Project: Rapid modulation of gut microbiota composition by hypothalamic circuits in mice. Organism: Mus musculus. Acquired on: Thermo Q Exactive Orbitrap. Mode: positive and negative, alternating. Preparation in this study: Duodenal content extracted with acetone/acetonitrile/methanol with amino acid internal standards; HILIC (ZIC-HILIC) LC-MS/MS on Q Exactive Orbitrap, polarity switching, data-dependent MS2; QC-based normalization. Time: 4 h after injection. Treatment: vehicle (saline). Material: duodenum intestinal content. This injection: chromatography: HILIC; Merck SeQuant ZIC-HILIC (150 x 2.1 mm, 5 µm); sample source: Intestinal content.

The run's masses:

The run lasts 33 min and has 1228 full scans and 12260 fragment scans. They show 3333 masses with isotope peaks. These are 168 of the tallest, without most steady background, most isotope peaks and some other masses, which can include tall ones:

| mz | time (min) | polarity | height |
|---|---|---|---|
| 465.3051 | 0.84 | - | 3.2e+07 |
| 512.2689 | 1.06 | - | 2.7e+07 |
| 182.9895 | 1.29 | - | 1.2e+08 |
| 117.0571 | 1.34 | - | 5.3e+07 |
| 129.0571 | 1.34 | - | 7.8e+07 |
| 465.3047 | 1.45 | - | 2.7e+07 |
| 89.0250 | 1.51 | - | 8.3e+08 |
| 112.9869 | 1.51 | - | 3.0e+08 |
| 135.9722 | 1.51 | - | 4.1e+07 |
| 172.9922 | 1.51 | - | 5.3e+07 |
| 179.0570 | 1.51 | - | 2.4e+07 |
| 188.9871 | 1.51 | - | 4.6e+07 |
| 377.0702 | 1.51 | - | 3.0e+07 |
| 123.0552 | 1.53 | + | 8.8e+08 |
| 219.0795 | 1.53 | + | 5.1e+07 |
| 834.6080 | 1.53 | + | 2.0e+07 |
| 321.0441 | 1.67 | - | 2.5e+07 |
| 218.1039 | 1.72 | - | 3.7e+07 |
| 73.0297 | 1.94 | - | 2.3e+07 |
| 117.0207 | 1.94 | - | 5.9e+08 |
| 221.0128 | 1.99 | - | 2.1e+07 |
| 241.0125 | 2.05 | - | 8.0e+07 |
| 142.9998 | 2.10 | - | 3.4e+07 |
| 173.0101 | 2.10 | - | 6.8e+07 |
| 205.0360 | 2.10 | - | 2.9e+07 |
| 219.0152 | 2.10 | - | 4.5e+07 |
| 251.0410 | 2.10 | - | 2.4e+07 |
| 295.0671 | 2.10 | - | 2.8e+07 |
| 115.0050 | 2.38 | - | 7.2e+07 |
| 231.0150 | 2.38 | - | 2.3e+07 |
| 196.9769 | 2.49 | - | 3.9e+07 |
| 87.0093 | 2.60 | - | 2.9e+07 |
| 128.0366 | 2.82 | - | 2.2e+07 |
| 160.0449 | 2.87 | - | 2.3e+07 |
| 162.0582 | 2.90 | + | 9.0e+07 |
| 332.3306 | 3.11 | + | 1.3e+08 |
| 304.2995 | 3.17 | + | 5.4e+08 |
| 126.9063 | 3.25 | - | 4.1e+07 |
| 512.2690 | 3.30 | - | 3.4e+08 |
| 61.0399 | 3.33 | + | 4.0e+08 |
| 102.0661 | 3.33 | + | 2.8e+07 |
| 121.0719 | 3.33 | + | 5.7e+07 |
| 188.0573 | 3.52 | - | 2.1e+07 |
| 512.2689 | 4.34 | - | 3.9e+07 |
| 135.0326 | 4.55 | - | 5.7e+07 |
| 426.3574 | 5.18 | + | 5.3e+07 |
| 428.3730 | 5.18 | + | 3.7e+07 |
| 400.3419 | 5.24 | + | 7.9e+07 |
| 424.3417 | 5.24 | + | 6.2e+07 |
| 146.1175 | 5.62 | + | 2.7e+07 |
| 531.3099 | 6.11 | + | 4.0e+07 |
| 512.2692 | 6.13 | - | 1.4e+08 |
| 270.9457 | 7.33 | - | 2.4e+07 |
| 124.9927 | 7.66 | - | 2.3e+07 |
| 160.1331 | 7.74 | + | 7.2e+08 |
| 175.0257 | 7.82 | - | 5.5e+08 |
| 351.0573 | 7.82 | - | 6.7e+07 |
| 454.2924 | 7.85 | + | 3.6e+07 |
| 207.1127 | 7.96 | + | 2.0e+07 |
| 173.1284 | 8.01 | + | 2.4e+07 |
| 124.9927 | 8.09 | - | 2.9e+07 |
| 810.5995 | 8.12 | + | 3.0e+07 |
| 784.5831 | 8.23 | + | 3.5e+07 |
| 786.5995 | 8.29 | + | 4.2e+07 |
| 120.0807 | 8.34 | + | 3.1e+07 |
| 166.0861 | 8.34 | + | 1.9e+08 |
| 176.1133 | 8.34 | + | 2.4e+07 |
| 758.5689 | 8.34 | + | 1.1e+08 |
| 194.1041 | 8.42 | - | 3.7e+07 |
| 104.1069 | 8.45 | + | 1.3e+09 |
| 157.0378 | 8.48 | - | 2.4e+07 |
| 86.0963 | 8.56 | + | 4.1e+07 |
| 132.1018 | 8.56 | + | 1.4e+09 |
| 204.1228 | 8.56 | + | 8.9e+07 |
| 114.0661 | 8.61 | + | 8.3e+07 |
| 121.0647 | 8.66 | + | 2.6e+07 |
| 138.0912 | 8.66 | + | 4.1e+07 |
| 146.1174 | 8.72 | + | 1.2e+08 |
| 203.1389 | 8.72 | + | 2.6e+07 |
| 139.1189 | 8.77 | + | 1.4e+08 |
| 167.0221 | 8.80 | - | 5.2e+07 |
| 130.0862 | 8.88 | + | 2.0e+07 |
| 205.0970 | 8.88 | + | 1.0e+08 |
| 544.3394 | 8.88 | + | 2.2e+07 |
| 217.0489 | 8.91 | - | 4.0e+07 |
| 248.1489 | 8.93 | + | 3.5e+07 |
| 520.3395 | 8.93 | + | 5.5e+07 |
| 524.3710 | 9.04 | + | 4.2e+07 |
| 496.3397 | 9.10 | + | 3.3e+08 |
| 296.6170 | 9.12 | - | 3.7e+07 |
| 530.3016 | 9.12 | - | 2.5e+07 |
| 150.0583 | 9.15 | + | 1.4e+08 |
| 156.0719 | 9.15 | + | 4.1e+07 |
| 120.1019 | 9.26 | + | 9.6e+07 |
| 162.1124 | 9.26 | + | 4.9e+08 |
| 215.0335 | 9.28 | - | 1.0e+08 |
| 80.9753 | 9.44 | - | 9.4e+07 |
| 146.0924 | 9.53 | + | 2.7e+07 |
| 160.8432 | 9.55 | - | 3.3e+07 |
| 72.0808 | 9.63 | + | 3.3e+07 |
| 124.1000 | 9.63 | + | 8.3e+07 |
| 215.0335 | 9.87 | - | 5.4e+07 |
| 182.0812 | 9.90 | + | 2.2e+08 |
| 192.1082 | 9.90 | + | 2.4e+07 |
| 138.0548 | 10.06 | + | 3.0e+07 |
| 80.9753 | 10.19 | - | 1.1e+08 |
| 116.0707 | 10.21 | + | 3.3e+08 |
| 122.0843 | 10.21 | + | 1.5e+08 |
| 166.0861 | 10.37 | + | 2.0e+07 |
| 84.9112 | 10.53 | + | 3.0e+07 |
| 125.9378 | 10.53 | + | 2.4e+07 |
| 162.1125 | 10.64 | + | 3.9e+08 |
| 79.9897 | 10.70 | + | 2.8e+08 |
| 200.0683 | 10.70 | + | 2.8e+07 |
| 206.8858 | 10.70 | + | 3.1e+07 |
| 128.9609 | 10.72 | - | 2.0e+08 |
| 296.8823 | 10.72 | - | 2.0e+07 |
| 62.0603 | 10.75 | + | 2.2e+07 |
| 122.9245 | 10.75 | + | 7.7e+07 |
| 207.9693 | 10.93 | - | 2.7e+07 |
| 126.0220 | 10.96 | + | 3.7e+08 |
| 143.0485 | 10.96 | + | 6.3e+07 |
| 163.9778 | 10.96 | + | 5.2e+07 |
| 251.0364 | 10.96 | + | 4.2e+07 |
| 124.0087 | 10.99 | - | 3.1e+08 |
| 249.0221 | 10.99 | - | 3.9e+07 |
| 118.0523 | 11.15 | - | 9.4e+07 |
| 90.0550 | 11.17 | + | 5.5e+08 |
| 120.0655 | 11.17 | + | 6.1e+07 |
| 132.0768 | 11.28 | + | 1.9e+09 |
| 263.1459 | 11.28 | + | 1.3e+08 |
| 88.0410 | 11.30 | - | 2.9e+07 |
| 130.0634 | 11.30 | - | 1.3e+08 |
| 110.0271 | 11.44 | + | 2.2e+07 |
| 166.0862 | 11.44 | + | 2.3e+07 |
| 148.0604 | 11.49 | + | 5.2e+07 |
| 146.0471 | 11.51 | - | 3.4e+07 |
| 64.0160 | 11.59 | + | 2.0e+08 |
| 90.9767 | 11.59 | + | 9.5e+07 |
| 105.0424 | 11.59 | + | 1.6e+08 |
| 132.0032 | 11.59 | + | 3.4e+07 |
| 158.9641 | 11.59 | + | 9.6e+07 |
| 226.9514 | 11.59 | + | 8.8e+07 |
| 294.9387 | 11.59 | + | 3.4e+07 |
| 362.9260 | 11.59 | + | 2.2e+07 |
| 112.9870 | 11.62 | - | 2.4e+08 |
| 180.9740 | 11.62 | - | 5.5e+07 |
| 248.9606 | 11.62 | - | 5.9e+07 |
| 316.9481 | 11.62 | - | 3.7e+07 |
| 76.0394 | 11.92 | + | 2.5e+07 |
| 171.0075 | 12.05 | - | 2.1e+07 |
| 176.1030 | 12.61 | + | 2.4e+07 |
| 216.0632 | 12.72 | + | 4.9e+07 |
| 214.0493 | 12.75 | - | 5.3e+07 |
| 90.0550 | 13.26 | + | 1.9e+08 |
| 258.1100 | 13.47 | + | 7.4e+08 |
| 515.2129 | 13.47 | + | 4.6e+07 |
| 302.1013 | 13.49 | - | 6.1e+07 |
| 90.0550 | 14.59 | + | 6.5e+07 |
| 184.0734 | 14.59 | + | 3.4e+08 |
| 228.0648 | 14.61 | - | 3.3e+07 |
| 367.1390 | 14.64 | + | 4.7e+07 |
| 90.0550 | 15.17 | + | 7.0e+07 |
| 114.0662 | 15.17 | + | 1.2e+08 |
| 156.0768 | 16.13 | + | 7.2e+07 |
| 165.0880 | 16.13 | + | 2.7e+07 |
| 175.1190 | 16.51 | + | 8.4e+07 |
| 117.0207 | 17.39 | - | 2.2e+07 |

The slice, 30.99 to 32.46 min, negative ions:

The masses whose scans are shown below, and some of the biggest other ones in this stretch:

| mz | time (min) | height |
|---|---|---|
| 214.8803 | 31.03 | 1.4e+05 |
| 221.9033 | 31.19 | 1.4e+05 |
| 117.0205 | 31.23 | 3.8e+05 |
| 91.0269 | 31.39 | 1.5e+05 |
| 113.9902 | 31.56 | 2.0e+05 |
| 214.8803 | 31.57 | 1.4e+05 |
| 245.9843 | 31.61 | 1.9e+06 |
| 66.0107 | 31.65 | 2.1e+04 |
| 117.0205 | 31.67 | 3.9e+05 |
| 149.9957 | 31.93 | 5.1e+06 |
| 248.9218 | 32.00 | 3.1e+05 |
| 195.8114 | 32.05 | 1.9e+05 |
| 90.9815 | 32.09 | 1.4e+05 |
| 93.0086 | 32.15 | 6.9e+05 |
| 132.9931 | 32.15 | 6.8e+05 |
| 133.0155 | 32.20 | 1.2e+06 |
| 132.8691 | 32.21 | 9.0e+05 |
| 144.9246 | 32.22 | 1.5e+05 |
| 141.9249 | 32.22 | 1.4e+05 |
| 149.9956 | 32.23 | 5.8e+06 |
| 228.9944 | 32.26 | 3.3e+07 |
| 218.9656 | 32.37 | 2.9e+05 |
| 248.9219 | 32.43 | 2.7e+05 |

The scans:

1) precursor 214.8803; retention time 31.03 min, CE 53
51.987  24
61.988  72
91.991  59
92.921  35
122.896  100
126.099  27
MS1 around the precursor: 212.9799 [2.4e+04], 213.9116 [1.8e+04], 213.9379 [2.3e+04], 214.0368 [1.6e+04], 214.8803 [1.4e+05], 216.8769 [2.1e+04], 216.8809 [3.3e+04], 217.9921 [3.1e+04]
Reads as inorganic or metal-containing ion. This scan alone may not settle the call. (p = 0.78)

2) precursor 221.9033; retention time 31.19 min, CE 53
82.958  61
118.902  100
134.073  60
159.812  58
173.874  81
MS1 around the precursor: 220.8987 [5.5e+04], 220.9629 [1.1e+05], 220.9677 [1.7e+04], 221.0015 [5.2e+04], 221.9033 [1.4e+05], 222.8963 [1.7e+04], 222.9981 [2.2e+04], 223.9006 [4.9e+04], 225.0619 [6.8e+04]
Reads as inorganic or metal-containing ion. (p = 0.65)

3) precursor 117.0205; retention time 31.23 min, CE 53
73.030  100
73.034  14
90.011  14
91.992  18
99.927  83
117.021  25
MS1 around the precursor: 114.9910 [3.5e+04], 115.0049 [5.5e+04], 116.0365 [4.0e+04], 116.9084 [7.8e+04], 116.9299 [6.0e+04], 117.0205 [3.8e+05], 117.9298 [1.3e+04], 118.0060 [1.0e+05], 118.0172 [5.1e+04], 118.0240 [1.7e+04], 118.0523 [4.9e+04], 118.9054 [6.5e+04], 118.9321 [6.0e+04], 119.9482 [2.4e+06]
Mass differences fit HCN to 90.011, CO2 to 73.030. Fragments with one fitting formula: 73.030 C3H5O2-.

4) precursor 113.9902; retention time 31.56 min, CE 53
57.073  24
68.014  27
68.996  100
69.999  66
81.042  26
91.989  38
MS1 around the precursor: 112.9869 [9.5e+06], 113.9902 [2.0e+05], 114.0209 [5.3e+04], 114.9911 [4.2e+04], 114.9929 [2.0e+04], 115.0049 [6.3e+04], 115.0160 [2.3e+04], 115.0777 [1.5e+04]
Mass differences fit CO2 to 69.999. Fragments with one fitting formula: 68.014 C3H2NO-.

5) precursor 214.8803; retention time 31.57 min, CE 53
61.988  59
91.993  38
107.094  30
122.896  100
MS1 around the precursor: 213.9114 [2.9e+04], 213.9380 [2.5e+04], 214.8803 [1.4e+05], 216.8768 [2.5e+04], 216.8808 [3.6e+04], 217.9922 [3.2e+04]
Reads as inorganic or metal-containing ion. This scan alone may not settle the call. (p = 0.78)

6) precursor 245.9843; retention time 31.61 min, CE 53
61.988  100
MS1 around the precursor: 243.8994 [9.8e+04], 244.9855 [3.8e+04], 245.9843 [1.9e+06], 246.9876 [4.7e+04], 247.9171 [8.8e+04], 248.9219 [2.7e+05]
Formula candidates: C4H9NO7PS- 0.28.

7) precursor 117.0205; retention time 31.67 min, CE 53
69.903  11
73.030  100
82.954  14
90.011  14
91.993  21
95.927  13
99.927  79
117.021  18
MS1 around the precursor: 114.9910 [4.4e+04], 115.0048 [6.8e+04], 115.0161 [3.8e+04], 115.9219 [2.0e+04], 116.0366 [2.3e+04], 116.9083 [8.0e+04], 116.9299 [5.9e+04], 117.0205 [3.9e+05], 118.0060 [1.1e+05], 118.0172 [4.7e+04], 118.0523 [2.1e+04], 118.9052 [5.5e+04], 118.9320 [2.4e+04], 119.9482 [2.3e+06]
Mass differences fit HCN to 90.011, CO2 to 73.030. Fragments with one fitting formula: 73.030 C3H5O2-.

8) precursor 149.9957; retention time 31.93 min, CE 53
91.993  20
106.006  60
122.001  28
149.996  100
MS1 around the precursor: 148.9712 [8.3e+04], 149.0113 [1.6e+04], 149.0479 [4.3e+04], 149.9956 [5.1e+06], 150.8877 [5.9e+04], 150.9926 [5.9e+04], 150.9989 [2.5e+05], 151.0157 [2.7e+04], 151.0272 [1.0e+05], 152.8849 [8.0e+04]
Ion formula probably C3H5NO4P-. (p = 0.61).
Annotated peaks:
- m/z 149.996 precursor
- m/z 122.001 C2H5NO3P- (CO lost)

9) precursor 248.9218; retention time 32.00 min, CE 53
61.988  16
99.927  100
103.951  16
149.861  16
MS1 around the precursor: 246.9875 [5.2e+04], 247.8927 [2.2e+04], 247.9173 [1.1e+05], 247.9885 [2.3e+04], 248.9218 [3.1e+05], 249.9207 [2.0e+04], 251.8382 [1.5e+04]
Reads as inorganic or metal-containing ion. (p = 0.65)

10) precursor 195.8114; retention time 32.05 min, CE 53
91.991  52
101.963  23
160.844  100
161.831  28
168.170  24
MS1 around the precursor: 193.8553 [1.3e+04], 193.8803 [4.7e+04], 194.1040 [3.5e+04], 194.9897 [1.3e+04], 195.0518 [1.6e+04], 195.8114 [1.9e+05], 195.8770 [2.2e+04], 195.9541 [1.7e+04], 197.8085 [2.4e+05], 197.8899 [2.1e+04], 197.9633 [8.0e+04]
Reads as inorganic or metal-containing ion. (p = 0.65)

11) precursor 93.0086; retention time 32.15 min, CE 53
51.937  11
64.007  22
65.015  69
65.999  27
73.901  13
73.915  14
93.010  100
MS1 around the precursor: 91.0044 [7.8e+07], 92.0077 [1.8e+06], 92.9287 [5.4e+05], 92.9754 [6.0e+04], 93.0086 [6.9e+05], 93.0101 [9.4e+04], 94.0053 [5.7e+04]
Mass differences fit HCN to 65.999, CO to 65.015. The spectrum may be mixed.

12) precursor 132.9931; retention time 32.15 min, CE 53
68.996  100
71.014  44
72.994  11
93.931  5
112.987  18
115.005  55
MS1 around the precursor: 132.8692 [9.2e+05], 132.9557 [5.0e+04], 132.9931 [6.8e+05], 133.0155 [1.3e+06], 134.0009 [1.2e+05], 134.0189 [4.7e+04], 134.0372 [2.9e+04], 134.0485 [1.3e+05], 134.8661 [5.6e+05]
Fragments with one fitting formula: 71.014 C3H3O2-. The spectrum may be mixed.

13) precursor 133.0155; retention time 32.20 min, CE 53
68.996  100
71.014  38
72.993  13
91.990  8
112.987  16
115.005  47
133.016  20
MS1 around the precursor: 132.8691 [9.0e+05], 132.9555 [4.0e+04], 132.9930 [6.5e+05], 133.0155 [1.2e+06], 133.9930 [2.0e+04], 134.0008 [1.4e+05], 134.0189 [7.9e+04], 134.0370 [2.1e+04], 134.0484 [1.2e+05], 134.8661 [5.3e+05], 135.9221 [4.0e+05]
Ion formula probably C5HN4O-. This scan alone may not settle the call. Some main peaks are unassigned, so the spectrum may be mixed. The spectrum may be mixed.

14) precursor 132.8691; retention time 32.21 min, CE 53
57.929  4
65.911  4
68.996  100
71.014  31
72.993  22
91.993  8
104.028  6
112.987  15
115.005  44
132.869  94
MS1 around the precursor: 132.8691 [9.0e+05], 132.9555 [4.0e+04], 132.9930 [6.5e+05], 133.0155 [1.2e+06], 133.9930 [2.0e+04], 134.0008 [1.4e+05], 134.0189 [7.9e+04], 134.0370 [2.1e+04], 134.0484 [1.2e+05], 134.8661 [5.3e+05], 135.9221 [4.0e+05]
Unknown. The spectrum may be mixed.

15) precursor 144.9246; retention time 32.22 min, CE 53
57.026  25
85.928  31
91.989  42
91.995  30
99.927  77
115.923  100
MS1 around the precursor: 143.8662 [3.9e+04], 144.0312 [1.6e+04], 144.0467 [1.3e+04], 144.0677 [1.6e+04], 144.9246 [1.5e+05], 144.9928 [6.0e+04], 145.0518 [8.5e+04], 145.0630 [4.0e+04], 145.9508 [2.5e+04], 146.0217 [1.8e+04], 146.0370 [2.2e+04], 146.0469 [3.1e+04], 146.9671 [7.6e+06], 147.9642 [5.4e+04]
Reads as inorganic or metal-containing ion. This scan alone may not settle the call. (p = 0.78) The spectrum may be mixed.

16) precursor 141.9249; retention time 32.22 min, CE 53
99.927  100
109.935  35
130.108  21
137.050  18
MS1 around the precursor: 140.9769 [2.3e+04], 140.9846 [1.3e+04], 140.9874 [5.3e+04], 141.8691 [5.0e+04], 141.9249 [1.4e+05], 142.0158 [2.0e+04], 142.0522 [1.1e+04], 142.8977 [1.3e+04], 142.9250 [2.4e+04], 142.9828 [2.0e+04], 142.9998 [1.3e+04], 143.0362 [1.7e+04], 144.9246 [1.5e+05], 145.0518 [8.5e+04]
Reads as inorganic or metal-containing ion. (p = 0.80)

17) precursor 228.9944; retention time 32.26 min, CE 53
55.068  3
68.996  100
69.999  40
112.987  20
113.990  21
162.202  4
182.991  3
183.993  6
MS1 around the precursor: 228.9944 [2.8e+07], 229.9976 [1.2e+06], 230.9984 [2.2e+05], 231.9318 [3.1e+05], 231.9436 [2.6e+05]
The ion is C4H3F6O4-. This scan alone may not settle the call. (p = 0.97).
Annotated peaks:
- m/z 68.996 CF3-

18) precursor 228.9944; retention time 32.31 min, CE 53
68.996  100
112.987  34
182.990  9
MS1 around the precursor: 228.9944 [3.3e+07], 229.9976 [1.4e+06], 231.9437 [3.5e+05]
The ion is C4H3F6O4-. (p = 0.99).
Annotated peaks:
- m/z 182.990 C3HF6O2- (CH2O2 lost)
- m/z 68.996 CF3-

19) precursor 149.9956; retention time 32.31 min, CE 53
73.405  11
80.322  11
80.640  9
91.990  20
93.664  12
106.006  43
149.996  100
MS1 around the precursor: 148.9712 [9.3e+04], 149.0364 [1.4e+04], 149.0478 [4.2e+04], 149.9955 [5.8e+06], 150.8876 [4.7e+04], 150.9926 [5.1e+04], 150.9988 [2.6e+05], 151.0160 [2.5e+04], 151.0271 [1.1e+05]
Ion formula probably C3H5NO4P-. (p = 0.61)

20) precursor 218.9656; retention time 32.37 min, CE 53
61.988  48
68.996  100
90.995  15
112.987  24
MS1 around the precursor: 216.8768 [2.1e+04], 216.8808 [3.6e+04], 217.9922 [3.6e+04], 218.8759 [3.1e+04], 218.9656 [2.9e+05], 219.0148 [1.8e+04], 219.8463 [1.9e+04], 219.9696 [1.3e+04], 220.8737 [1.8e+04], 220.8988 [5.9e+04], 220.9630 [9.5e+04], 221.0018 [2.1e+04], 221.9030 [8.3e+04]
Ion formula probably C3H2ClF6O2-. This scan alone may not settle the call. (p = 0.83).
Annotated peaks:
- m/z 68.996 CF3-

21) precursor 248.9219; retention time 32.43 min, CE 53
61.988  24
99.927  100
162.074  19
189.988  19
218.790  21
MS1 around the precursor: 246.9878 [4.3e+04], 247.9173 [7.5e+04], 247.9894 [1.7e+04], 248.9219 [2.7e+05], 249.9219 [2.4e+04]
Reads as inorganic or metal-containing ion. (p = 0.65)

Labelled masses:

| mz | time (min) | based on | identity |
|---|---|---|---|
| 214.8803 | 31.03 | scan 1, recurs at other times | probably an inorganic or metal-containing ion (perhaps background, or a peak's tail) |
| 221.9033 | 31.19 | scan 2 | probably an inorganic or metal-containing ion |
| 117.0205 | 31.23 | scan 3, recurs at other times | unlabelled (perhaps background, or a peak's tail) |
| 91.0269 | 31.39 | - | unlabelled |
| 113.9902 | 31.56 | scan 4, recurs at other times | unlabelled (perhaps background, or a peak's tail) |
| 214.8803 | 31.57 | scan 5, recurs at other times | probably an inorganic or metal-containing ion (perhaps background, or a peak's tail) |
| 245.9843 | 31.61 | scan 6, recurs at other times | unlabelled (perhaps background, or a peak's tail) |
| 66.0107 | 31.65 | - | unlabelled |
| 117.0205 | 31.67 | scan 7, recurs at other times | unlabelled (perhaps background, or a peak's tail) |
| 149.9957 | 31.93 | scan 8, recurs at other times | tentatively C3H5NO4P- (perhaps background, or a peak's tail) |
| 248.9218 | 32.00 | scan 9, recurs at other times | probably an inorganic or metal-containing ion (perhaps background, or a peak's tail) |
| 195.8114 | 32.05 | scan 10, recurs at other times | probably an inorganic or metal-containing ion (perhaps background, or a peak's tail) |
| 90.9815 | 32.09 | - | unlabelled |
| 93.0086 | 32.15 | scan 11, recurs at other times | unlabelled (perhaps background, or a peak's tail) |
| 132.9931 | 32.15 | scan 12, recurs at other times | unlabelled (perhaps background, or a peak's tail) |
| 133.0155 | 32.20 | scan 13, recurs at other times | tentatively C5HN4O- (the spectrum may be mixed) (perhaps background, or a peak's tail) |
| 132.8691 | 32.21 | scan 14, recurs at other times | unlabelled (perhaps background, or a peak's tail) |
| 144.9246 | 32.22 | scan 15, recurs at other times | probably an inorganic or metal-containing ion (perhaps background, or a peak's tail) |
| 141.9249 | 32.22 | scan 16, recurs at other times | probably an inorganic or metal-containing ion (perhaps background, or a peak's tail) |
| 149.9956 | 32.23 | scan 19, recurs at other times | tentatively C3H5NO4P- (perhaps background, or a peak's tail) |
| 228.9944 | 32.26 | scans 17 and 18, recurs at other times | probably C4H3F6O4- (perhaps background, or a peak's tail) |
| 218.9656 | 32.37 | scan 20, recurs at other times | tentatively C3H2ClF6O2- (perhaps background, or a peak's tail) |
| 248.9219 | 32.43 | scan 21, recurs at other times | probably an inorganic or metal-containing ion (perhaps background, or a peak's tail) |